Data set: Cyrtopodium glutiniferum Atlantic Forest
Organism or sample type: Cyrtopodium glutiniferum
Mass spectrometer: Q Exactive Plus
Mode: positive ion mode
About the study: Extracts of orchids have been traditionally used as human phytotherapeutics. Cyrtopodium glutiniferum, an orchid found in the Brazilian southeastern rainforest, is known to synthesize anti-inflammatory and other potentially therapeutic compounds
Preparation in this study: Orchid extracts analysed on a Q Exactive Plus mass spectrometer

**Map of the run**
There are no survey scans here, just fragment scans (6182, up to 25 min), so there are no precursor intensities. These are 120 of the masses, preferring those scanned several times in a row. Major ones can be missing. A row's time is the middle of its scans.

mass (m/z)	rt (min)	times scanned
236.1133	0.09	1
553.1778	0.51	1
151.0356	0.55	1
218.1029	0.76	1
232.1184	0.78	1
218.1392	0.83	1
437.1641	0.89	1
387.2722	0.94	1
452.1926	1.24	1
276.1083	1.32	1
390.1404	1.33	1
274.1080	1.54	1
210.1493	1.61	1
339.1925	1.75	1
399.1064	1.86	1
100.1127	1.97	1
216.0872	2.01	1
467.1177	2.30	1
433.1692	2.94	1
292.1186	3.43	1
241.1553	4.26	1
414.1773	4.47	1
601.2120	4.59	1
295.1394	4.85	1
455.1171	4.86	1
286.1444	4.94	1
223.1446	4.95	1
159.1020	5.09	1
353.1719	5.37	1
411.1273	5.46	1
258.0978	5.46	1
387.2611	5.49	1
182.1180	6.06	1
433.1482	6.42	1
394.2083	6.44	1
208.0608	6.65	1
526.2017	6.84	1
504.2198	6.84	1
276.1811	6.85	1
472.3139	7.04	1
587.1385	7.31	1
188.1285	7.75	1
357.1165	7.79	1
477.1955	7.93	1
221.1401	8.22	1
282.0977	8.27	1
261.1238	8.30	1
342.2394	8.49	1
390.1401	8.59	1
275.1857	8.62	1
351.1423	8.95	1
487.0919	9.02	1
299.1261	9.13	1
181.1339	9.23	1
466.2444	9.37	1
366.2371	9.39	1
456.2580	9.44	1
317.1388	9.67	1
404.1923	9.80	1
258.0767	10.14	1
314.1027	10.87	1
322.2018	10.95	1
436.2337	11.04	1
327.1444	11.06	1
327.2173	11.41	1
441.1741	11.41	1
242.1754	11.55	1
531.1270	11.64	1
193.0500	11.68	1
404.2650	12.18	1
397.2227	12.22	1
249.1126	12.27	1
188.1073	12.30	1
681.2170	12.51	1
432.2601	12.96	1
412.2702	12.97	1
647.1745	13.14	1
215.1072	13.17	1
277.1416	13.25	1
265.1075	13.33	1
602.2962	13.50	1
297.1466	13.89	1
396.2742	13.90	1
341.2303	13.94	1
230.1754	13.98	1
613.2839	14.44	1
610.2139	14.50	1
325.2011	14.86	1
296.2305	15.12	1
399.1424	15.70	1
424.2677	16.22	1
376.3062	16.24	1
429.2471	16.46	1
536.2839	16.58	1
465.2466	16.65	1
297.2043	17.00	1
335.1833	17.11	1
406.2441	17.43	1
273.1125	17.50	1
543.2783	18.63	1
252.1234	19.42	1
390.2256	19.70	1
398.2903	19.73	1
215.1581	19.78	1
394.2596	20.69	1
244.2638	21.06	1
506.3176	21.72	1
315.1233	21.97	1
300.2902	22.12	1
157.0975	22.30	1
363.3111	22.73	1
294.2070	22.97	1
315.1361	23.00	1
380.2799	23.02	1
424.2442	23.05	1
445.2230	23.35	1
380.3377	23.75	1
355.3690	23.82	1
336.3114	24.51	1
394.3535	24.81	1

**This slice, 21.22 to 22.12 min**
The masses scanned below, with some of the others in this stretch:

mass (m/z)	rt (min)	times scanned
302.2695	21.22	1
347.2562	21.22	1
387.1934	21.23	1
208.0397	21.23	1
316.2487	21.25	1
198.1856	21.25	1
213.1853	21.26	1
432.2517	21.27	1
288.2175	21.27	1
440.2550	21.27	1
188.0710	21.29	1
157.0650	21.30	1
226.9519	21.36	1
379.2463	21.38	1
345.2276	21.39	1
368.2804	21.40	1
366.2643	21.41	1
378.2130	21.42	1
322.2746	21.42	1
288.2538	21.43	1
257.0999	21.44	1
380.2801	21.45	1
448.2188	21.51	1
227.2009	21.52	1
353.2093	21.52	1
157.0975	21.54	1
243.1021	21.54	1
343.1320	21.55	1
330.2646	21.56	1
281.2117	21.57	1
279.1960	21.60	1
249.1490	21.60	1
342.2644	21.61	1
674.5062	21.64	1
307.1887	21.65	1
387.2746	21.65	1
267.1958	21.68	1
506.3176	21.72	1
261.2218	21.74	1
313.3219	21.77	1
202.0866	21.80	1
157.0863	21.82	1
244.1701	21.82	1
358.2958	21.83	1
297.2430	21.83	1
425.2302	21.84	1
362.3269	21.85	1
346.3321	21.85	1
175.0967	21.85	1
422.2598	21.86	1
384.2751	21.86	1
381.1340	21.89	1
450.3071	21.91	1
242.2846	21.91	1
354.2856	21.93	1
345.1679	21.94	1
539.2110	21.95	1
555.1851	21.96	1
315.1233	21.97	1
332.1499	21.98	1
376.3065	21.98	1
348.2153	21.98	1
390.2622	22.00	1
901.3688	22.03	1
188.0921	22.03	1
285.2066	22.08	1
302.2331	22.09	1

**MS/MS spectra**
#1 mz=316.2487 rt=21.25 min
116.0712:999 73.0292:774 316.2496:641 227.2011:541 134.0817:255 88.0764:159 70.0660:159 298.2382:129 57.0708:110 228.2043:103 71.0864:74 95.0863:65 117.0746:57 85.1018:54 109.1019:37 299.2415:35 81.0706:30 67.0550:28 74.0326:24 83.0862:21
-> Level 3: related to the [M+H]+ ion of Lauryl diethanolamide, CCCCCCCCCCCC(=O)N(CCO)CCO, with +CO (+27.9949 Da). That gives C17H33NO4 ([M+H]+). The formula is firmer than the structure.
Fragment ions: m/z 57.0708 C4H9+; m/z 67.0550 C5H7+; m/z 70.0660 C4H8N+; m/z 71.0864 C5H11+; m/z 73.0292 C3H5O2+; m/z 81.0706 C6H9+; m/z 83.0862 C6H11+; m/z 85.1018 C6H13+; m/z 88.0764 C4H10NO+; m/z 95.0863 C7H11+; m/z 109.1019 C8H13+; m/z 116.0712 C5H10NO2+; m/z 134.0817 C5H12NO3+; m/z 227.2011 C14H27O2+ loss of C3H7NO2; m/z 316.2496 precursor

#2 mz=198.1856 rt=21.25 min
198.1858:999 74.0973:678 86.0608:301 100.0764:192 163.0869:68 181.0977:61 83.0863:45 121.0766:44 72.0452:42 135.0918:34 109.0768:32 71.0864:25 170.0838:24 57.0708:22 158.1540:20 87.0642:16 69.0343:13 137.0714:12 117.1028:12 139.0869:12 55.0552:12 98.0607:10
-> Ion formula C12H24NO+; adduct and structure open. Estimated probability 0.94.
Fragment ions: m/z 72.0452 C3H6NO+; m/z 74.0973 C4H12N+; m/z 83.0863 C6H11+; m/z 86.0608 C4H8NO+; m/z 100.0764 C5H10NO+ loss of C7H14; m/z 198.1858 precursor

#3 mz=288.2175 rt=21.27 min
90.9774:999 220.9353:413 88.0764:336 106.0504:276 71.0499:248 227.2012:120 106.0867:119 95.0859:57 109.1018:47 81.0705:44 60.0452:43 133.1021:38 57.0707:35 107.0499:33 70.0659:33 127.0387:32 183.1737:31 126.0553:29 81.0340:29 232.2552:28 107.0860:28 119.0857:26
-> Ion formula C15H30NO4+; adduct and structure open. Some main peaks are unassigned, so the spectrum may be mixed.

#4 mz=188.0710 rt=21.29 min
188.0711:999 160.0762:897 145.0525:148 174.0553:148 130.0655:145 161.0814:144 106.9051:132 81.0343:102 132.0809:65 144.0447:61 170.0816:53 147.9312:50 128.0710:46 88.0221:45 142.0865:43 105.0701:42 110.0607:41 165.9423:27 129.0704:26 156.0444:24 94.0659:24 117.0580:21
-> Ion formula C11H10NO2+; adduct and structure open. Estimated probability 0.99.
Fragment ions: m/z 81.0343 C5H5O+; m/z 105.0701 C8H9+ loss of C3HNO2; m/z 130.0655 C9H8N+ loss of C2H2O2; m/z 132.0809 C9H10N+ loss of C2O2; m/z 144.0447 C9H6NO+ loss of C2H4O; m/z 145.0525 C9H7NO+•; m/z 160.0762 C10H10NO+ loss of CO; m/z 174.0553 C10H8NO2+ loss of CH2; m/z 188.0711 precursor

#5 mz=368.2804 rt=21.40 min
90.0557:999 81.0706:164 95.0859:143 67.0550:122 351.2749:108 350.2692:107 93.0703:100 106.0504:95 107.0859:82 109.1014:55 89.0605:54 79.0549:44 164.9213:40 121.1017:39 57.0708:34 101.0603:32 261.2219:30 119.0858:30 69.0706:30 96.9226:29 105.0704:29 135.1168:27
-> Ion formula C21H38NO4+; adduct and structure open. Estimated probability 1.00.
Fragment ions: m/z 67.0550 C5H7+; m/z 79.0549 C6H7+; m/z 81.0706 C6H9+; m/z 90.0557 C3H8NO2+; m/z 93.0703 C7H9+; m/z 95.0859 C7H11+; m/z 106.0504 C3H8NO3+; m/z 107.0859 C8H11+; m/z 109.1014 C8H13+

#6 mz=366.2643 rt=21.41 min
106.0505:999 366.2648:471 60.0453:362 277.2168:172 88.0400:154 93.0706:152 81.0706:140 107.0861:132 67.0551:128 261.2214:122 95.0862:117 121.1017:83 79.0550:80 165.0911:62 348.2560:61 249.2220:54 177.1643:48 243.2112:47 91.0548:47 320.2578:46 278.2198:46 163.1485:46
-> Ion C21H36NO4+, likely [M+H]+ of C21H35NO4; structure open. Estimated probability 0.96.
Fragment ions: m/z 60.0453 C2H6NO+; m/z 67.0551 C5H7+; m/z 79.0550 C6H7+; m/z 81.0706 C6H9+; m/z 88.0400 C3H6NO2+; m/z 91.0548 C7H7+; m/z 93.0706 C7H9+; m/z 95.0862 C7H11+; m/z 106.0505 C3H8NO3+; m/z 107.0861 C8H11+; m/z 121.1017 C9H13+; m/z 163.1485 C12H19+; m/z 165.0911 C10H13O2+; m/z 177.1643 C13H21+; m/z 243.2112 C18H27+; m/z 249.2220 C17H29O+; m/z 277.2168 C18H29O2+ loss of C3H7NO2; m/z 348.2560 C21H34NO3+ loss of H2O; m/z 366.2648 precursor

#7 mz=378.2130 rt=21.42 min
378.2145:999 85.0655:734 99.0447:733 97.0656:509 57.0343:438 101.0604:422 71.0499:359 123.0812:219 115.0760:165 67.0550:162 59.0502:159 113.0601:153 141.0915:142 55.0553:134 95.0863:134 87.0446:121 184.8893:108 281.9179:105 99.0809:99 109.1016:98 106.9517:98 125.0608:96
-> Ion formula C17H32NO8+; adduct and structure open. Estimated probability 0.91.
Fragment ions: m/z 55.0553 C4H7+; m/z 57.0343 C3H5O+; m/z 59.0502 C3H7O+; m/z 67.0550 C5H7+; m/z 71.0499 C4H7O+; m/z 85.0655 C5H9O+; m/z 87.0446 C4H7O2+; m/z 95.0863 C7H11+; m/z 97.0656 C6H9O+; m/z 99.0447 C5H7O2+; m/z 99.0809 C6H11O+; m/z 101.0604 C5H9O2+; m/z 109.1016 C8H13+; m/z 113.0601 C6H9O2+; m/z 115.0760 C6H11O2+; m/z 123.0812 C8H11O+; m/z 125.0608 C7H9O2+; m/z 141.0915 C8H13O2+; m/z 378.2145 precursor
Structure candidates for C17H28O8 [M+NH4]+, most likely first: C(OCC(COCC1CO1)(COCC1CO1)COCC1CO1)C1CO1 23%; not listed 77%

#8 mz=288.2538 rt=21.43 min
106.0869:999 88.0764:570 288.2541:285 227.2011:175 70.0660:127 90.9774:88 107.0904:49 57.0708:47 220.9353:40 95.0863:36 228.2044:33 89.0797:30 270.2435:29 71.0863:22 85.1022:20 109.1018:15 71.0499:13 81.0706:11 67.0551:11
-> C16H33NO3, seen as [M+H]+. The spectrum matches Lauryl diethanolamide, CCCCCCCCCCCC(=O)N(CCO)CCO (MSI level 2). Chain, branch and double-bond positions are not determined.
Fragment ions: m/z 57.0708 C4H9+; m/z 67.0551 C5H7+; m/z 70.0660 C4H8N+; m/z 71.0863 C5H11+; m/z 81.0706 C6H9+; m/z 85.1022 C6H13+; m/z 88.0764 C4H10NO+; m/z 95.0863 C7H11+; m/z 106.0869 C4H12NO2+; m/z 109.1018 C8H13+; m/z 227.2011 C14H27O2+ loss of C2H7NO; m/z 270.2435 C16H32NO2+ loss of H2O; m/z 288.2541 precursor

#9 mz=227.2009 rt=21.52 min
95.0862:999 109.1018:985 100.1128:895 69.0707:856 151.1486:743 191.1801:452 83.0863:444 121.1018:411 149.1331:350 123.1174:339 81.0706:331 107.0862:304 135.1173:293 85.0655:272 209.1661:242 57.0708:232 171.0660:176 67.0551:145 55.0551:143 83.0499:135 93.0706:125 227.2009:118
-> Ion C14H27O2+, likely [M+H]+ of C14H26O2; structure open. Estimated probability 0.86.
Fragment ions: m/z 55.0551 C4H7+; m/z 57.0708 C4H9+; m/z 67.0551 C5H7+; m/z 69.0707 C5H9+; m/z 81.0706 C6H9+; m/z 83.0499 C5H7O+; m/z 83.0863 C6H11+; m/z 85.0655 C5H9O+; m/z 93.0706 C7H9+; m/z 95.0862 C7H11+; m/z 107.0862 C8H11+; m/z 109.1018 C8H13+; m/z 121.1018 C9H13+; m/z 123.1174 C9H15+; m/z 149.1331 C11H17+; m/z 151.1486 C11H19+ loss of C3H8O2; m/z 191.1801 C14H23+ loss of 2 H2O; m/z 227.2009 precursor

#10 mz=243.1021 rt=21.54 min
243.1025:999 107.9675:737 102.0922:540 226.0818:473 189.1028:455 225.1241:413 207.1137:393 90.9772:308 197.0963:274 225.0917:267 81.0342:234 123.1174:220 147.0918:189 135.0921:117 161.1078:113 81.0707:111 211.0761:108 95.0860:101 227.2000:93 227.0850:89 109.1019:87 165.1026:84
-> Best ion formula, uncertain: C15H15O3+. The call may need more than this one scan.

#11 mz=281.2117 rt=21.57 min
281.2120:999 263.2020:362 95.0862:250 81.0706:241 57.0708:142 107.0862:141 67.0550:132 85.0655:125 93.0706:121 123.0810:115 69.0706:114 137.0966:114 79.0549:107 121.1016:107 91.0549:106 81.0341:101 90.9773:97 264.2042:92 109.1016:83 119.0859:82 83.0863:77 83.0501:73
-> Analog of FA 18:3;O; mass difference -14.0157, -CH2. Likely C17H28O3, observed as [M+H]+. The formula is firmer than the structure.
Fragment ions: m/z 57.0708 C4H9+; m/z 67.0550 C5H7+; m/z 69.0706 C5H9+; m/z 79.0549 C6H7+; m/z 81.0341 C5H5O+; m/z 81.0706 C6H9+; m/z 83.0501 C5H7O+; m/z 83.0863 C6H11+; m/z 85.0655 C5H9O+; m/z 91.0549 C7H7+; m/z 93.0706 C7H9+; m/z 95.0862 C7H11+; m/z 107.0862 C8H11+; m/z 109.1016 C8H13+; m/z 119.0859 C9H11+; m/z 121.1016 C9H13+; m/z 123.0810 C8H11O+; m/z 137.0966 C9H13O+; m/z 263.2020 C17H27O2+ loss of H2O; m/z 281.2120 precursor

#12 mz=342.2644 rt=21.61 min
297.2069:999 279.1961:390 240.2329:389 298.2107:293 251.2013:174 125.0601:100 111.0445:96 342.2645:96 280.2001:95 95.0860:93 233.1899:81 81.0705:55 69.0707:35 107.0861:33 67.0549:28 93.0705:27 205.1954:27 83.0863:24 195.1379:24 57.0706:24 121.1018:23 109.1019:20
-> Ion formula C19H36NO4+; adduct and structure open. Estimated probability 1.00.
Fragment ions: m/z 81.0705 C6H9+; m/z 95.0860 C7H11+; m/z 111.0445 C6H7O2+; m/z 125.0601 C7H9O2+; m/z 240.2329 C15H30NO+; m/z 251.2013 C16H27O2+ loss of C3H9NO2; m/z 279.1961 C17H27O3+; m/z 297.2069 C17H29O4+ loss of C2H7N; m/z 342.2645 precursor

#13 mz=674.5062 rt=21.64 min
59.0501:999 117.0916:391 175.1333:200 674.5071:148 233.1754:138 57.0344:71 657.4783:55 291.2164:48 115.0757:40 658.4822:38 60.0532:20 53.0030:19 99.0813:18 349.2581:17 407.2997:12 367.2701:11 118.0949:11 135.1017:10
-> [M+NH4]+ of C33H68O12: PPG (11), CC(O)COC(C)COC(C)COC(C)COC(C)COC(C)COC(C)COC(C)COC(C)COC(C)COC(C)CO. Estimated probability 0.94.
Fragment ions: m/z 57.0344 C3H5O+; m/z 59.0501 C3H7O+; m/z 115.0757 C6H11O2+; m/z 117.0916 C6H13O2+; m/z 175.1333 C9H19O3+; m/z 233.1754 C12H25O4+; m/z 674.5071 precursor
Structure candidates for C33H68O12 [M+NH4]+, most likely first: PPG (11), CC(O)COC(C)COC(C)COC(C)COC(C)COC(C)COC(C)COC(C)COC(C)COC(C)COC(C)CO 94%; not listed 6%

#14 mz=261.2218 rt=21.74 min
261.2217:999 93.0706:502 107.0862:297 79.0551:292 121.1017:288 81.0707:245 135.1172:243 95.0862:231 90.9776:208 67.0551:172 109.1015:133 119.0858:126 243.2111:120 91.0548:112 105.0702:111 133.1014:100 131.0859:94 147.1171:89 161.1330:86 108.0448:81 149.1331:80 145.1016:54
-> Ion formula C18H29O+; adduct and structure open. Estimated probability 1.00.
Fragment ions: m/z 67.0551 C5H7+; m/z 79.0551 C6H7+; m/z 81.0707 C6H9+; m/z 91.0548 C7H7+; m/z 93.0706 C7H9+; m/z 95.0862 C7H11+; m/z 105.0702 C8H9+; m/z 107.0862 C8H11+; m/z 109.1015 C8H13+; m/z 119.0858 C9H11+; m/z 121.1017 C9H13+; m/z 131.0859 C10H11+; m/z 133.1014 C10H13+; m/z 135.1172 C10H15+; m/z 145.1016 C11H13+; m/z 147.1171 C11H15+; m/z 149.1331 C11H17+; m/z 161.1330 C12H17+; m/z 243.2111 C18H27+ loss of H2O; m/z 261.2217 precursor

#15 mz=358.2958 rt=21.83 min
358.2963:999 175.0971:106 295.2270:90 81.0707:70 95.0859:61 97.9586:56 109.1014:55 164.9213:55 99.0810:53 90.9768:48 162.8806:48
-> Ion formula C20H40NO4+; adduct and structure open. Estimated probability 0.90.
Fragment ions: m/z 81.0707 C6H9+; m/z 95.0859 C7H11+; m/z 99.0810 C6H11O+; m/z 109.1014 C8H13+; m/z 175.0971 C8H15O4+; m/z 358.2963 precursor

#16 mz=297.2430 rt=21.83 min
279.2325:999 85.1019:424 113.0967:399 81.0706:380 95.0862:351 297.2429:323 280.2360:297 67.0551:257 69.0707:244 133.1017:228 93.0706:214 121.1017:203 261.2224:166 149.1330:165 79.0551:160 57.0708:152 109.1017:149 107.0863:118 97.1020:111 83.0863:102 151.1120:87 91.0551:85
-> Ion formula C18H33O3+; adduct and structure open. Estimated probability 1.00.
Fragment ions: m/z 57.0708 C4H9+; m/z 67.0551 C5H7+; m/z 69.0707 C5H9+; m/z 79.0551 C6H7+; m/z 81.0706 C6H9+; m/z 83.0863 C6H11+; m/z 85.1019 C6H13+; m/z 91.0551 C7H7+; m/z 93.0706 C7H9+; m/z 95.0862 C7H11+; m/z 97.1020 C7H13+; m/z 107.0863 C8H11+; m/z 109.1017 C8H13+; m/z 113.0967 C7H13O+; m/z 121.1017 C9H13+; m/z 133.1017 C10H13+; m/z 149.1330 C11H17+; m/z 151.1120 C10H15O+; m/z 261.2224 C18H29O+ loss of 2 H2O; m/z 279.2325 C18H31O2+ loss of H2O; m/z 297.2429 precursor

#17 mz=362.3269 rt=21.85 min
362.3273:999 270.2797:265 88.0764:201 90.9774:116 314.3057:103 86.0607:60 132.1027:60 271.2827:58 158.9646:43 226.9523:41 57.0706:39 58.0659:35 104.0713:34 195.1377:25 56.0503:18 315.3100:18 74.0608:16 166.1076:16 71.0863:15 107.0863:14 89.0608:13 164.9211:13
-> Ion formula C20H44NO4+; adduct and structure open. Estimated probability 0.97.
Fragment ions: m/z 56.0503 C3H6N+; m/z 57.0706 C4H9+; m/z 58.0659 C3H8N+; m/z 71.0863 C5H11+; m/z 74.0608 C3H8NO+; m/z 86.0607 C4H8NO+; m/z 88.0764 C4H10NO+; m/z 104.0713 C4H10NO2+; m/z 107.0863 C8H11+; m/z 132.1027 C6H14NO2+; m/z 166.1076 C6H16NO4+; m/z 270.2797 C17H36NO+ loss of C3H8O3; m/z 362.3273 precursor
Structure candidates for C20H43NO4 [M+H]+, most likely first: 3-[2,3-dihydroxypropyl(tetradecyl)amino]propane-1,2-diol, CCCCCCCCCCCCCCN(CC(O)CO)CC(O)CO 23%; not listed 77%

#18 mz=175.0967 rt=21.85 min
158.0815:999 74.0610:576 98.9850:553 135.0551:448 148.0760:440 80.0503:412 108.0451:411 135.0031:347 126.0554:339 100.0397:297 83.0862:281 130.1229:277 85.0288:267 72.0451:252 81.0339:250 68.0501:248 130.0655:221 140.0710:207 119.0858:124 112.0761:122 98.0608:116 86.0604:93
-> Small ions: 130.0655 C9H8N+, 112.0761 C6H10NO+, 100.0397 C4H6NO2+, 98.0608 C5H8NO+, 85.0288 C4H5O2+, 83.0862 C6H11+, 80.0503 C5H6N+, 68.0501 C4H6N+. Commonly read as 130.0655 (indole methylene), though other structures fit. Formula: undetermined. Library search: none.

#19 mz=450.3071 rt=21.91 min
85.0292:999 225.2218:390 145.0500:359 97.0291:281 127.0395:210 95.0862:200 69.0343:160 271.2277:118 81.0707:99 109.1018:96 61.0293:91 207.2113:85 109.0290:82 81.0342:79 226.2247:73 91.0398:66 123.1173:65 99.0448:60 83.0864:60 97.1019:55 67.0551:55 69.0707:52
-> Ion C22H44NO8+, likely [M+NH4]+ of C22H40O8; structure open. Estimated probability 0.95.
Fragment ions: m/z 61.0293 C2H5O2+; m/z 67.0551 C5H7+; m/z 69.0343 C4H5O+; m/z 69.0707 C5H9+; m/z 81.0342 C5H5O+; m/z 81.0707 C6H9+; m/z 83.0864 C6H11+; m/z 85.0292 C4H5O2+; m/z 91.0398 C3H7O3+; m/z 95.0862 C7H11+; m/z 97.0291 C5H5O2+; m/z 97.1019 C7H13+; m/z 99.0448 C5H7O2+; m/z 109.0290 C6H5O2+; m/z 109.1018 C8H13+; m/z 123.1173 C9H15+; m/z 127.0395 C6H7O3+; m/z 145.0500 C6H9O4+; m/z 207.2113 C15H27+; m/z 225.2218 C15H29O+; m/z 271.2277 C16H31O3+

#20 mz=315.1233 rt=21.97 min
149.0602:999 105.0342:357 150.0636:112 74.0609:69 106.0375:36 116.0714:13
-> [M+H]+ of C18H18O5, probably Diethylene glycol dibenzoate, O=C(OCCOCCOC(=O)c1ccccc1)c1ccccc1. Estimated probability 0.84.
Fragment ions: m/z 105.0342 C7H5O+ benzoyl; m/z 149.0602 C9H9O2+
Structure candidates for C18H18O5 [M+H]+, most likely first: Diethylene glycol dibenzoate, O=C(OCCOCCOC(=O)c1ccccc1)c1ccccc1 84%; not listed 16%

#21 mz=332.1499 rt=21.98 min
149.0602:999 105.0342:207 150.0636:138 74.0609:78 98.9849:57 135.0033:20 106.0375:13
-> Elutes with scan 20, and the two masses fit one molecule, C18H18O5, as [M+H]+ there and [M+NH4]+ here. [M+NH4]+ of C18H18O5: Diethylene glycol dibenzoate, O=C(OCCOCCOC(=O)c1ccccc1)c1ccccc1. Estimated probability 0.97.
Fragment ions: m/z 105.0342 C7H5O+ benzoyl; m/z 149.0602 C9H9O2+
Structure candidates for C18H18O5 [M+NH4]+, most likely first: Diethylene glycol dibenzoate, O=C(OCCOCCOC(=O)c1ccccc1)c1ccccc1 97%; not listed 3%

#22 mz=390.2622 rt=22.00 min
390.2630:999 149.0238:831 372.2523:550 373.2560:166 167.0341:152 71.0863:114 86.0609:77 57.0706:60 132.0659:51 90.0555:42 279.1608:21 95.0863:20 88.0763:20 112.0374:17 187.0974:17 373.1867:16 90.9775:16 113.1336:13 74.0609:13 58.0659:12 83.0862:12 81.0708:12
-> Mass differences fit H2O to 372.2523. Small ions: 149.0238 C8H5O3+, 132.0659 C5H10NO3+, 90.0555 C3H8NO2+, 86.0609 C4H8NO+, 71.0863 C5H11+, 57.0706 C4H9+. Commonly read as 149.0238 (phthalate), though other structures fit. Formula candidates: C21H37NNaO4+, score 0.36. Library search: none.

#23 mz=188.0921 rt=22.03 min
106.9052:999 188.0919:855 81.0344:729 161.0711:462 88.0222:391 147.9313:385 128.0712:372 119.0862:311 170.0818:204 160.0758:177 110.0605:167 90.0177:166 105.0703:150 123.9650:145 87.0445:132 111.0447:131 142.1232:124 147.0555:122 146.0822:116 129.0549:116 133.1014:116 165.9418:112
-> Ion formula C8H14NO4+; adduct and structure open.

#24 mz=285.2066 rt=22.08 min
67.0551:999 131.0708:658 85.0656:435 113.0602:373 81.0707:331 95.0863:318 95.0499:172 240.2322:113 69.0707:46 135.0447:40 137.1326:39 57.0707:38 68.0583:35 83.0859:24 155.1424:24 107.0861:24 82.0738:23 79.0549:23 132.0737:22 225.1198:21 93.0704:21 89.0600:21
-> Ion formula C16H29O4+; adduct and structure open. Estimated probability 1.00.
Fragment ions: m/z 67.0551 C5H7+; m/z 69.0707 C5H9+; m/z 81.0707 C6H9+; m/z 85.0656 C5H9O+; m/z 95.0499 C6H7O+; m/z 95.0863 C7H11+; m/z 113.0602 C6H9O2+; m/z 131.0708 C6H11O3+; m/z 135.0447 C8H7O2+

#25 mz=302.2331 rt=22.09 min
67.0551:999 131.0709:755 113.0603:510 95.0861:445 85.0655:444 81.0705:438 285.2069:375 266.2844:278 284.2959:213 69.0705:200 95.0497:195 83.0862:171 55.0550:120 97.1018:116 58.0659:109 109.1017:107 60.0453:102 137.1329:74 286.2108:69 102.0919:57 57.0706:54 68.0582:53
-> Best ion formula, uncertain: C16H32NO4+. This ion alone may not settle the call. Estimated probability 0.60.
Fragment ions: m/z 55.0550 C4H7+; m/z 57.0706 C4H9+; m/z 67.0551 C5H7+; m/z 69.0705 C5H9+; m/z 81.0705 C6H9+; m/z 83.0862 C6H11+; m/z 85.0655 C5H9O+; m/z 95.0497 C6H7O+; m/z 95.0861 C7H11+; m/z 97.1018 C7H13+; m/z 109.1017 C8H13+; m/z 113.0603 C6H9O2+; m/z 131.0709 C6H11O3+; m/z 137.1329 C10H17+; m/z 285.2069 C16H29O4+ loss of NH3

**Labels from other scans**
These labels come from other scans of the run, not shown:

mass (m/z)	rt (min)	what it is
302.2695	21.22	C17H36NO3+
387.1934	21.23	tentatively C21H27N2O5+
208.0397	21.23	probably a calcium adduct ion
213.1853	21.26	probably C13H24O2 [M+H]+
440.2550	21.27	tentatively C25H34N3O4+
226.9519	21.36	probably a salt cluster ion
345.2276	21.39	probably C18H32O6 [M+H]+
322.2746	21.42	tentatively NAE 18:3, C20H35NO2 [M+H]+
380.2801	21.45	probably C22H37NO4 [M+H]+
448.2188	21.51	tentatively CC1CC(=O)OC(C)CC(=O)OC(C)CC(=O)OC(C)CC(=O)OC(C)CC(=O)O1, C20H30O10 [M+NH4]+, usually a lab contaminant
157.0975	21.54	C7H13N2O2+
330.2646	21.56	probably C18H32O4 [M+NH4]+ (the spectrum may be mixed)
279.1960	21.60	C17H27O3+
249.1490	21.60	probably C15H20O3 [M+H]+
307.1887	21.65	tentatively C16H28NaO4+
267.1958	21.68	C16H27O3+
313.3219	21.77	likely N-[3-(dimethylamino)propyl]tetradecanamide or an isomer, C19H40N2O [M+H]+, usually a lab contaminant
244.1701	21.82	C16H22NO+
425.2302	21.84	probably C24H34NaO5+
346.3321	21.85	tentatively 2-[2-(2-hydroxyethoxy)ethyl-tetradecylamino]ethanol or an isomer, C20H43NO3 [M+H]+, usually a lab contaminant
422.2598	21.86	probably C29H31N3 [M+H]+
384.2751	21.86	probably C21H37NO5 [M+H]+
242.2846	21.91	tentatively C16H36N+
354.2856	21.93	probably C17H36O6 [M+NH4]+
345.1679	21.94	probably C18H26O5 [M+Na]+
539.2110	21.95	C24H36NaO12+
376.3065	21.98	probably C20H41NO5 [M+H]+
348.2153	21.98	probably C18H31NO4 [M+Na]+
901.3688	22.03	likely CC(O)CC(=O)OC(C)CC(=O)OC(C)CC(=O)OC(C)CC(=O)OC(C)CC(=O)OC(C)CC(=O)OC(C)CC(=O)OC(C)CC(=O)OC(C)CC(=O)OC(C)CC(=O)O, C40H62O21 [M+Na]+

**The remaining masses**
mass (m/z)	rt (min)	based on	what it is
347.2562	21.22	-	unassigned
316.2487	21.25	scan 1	probably C17H33NO4 [M+H]+
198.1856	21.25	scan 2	C12H24NO+
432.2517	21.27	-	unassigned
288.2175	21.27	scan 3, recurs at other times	probably C15H30NO4+ (the spectrum may be mixed) (perhaps background, or a peak's tail)
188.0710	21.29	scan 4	C11H10NO2+
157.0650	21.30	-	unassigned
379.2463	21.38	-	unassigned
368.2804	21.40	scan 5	C21H38NO4+
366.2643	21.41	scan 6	probably C21H35NO4 [M+H]+
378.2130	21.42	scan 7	C17H32NO8+
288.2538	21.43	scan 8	putatively Lauryl diethanolamide or an isomer, C16H33NO3 [M+H]+, usually a lab contaminant
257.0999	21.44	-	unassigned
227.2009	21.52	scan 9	probably C14H26O2 [M+H]+
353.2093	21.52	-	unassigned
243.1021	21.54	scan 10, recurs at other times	tentatively C15H15O3+ (perhaps background, or a peak's tail)
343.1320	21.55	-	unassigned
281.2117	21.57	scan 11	probably C17H28O3 [M+H]+
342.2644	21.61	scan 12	C19H36NO4+
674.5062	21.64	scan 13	PPG (11), C33H68O12 [M+NH4]+, usually a lab contaminant
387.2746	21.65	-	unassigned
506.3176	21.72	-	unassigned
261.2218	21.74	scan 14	C18H29O+
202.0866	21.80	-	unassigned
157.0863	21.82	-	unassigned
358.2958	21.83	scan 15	C20H40NO4+
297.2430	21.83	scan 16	C18H33O3+
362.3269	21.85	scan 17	C20H44NO4+
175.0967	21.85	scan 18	unassigned
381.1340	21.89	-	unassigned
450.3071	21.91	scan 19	probably C22H40O8 [M+NH4]+
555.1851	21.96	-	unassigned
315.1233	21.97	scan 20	likely Diethylene glycol dibenzoate, C18H18O5 [M+H]+, usually a lab contaminant
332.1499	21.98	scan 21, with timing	probably [M+NH4]+ of the molecule that gives 315.1233 (likely Diethylene glycol dibenzoate), usually a lab contaminant
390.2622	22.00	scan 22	unassigned
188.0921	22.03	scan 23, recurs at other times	probably C8H14NO4+ (perhaps background, or a peak's tail)
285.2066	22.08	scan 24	C16H29O4+
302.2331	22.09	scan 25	tentatively C16H32NO4+

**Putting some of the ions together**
- At 21.97 min, 2 masses probably come from one molecule, likely Diethylene glycol dibenzoate (C18H18O5), usually a lab contaminant: 315.1233 [M+H]+ and 332.1499 [M+NH4]+.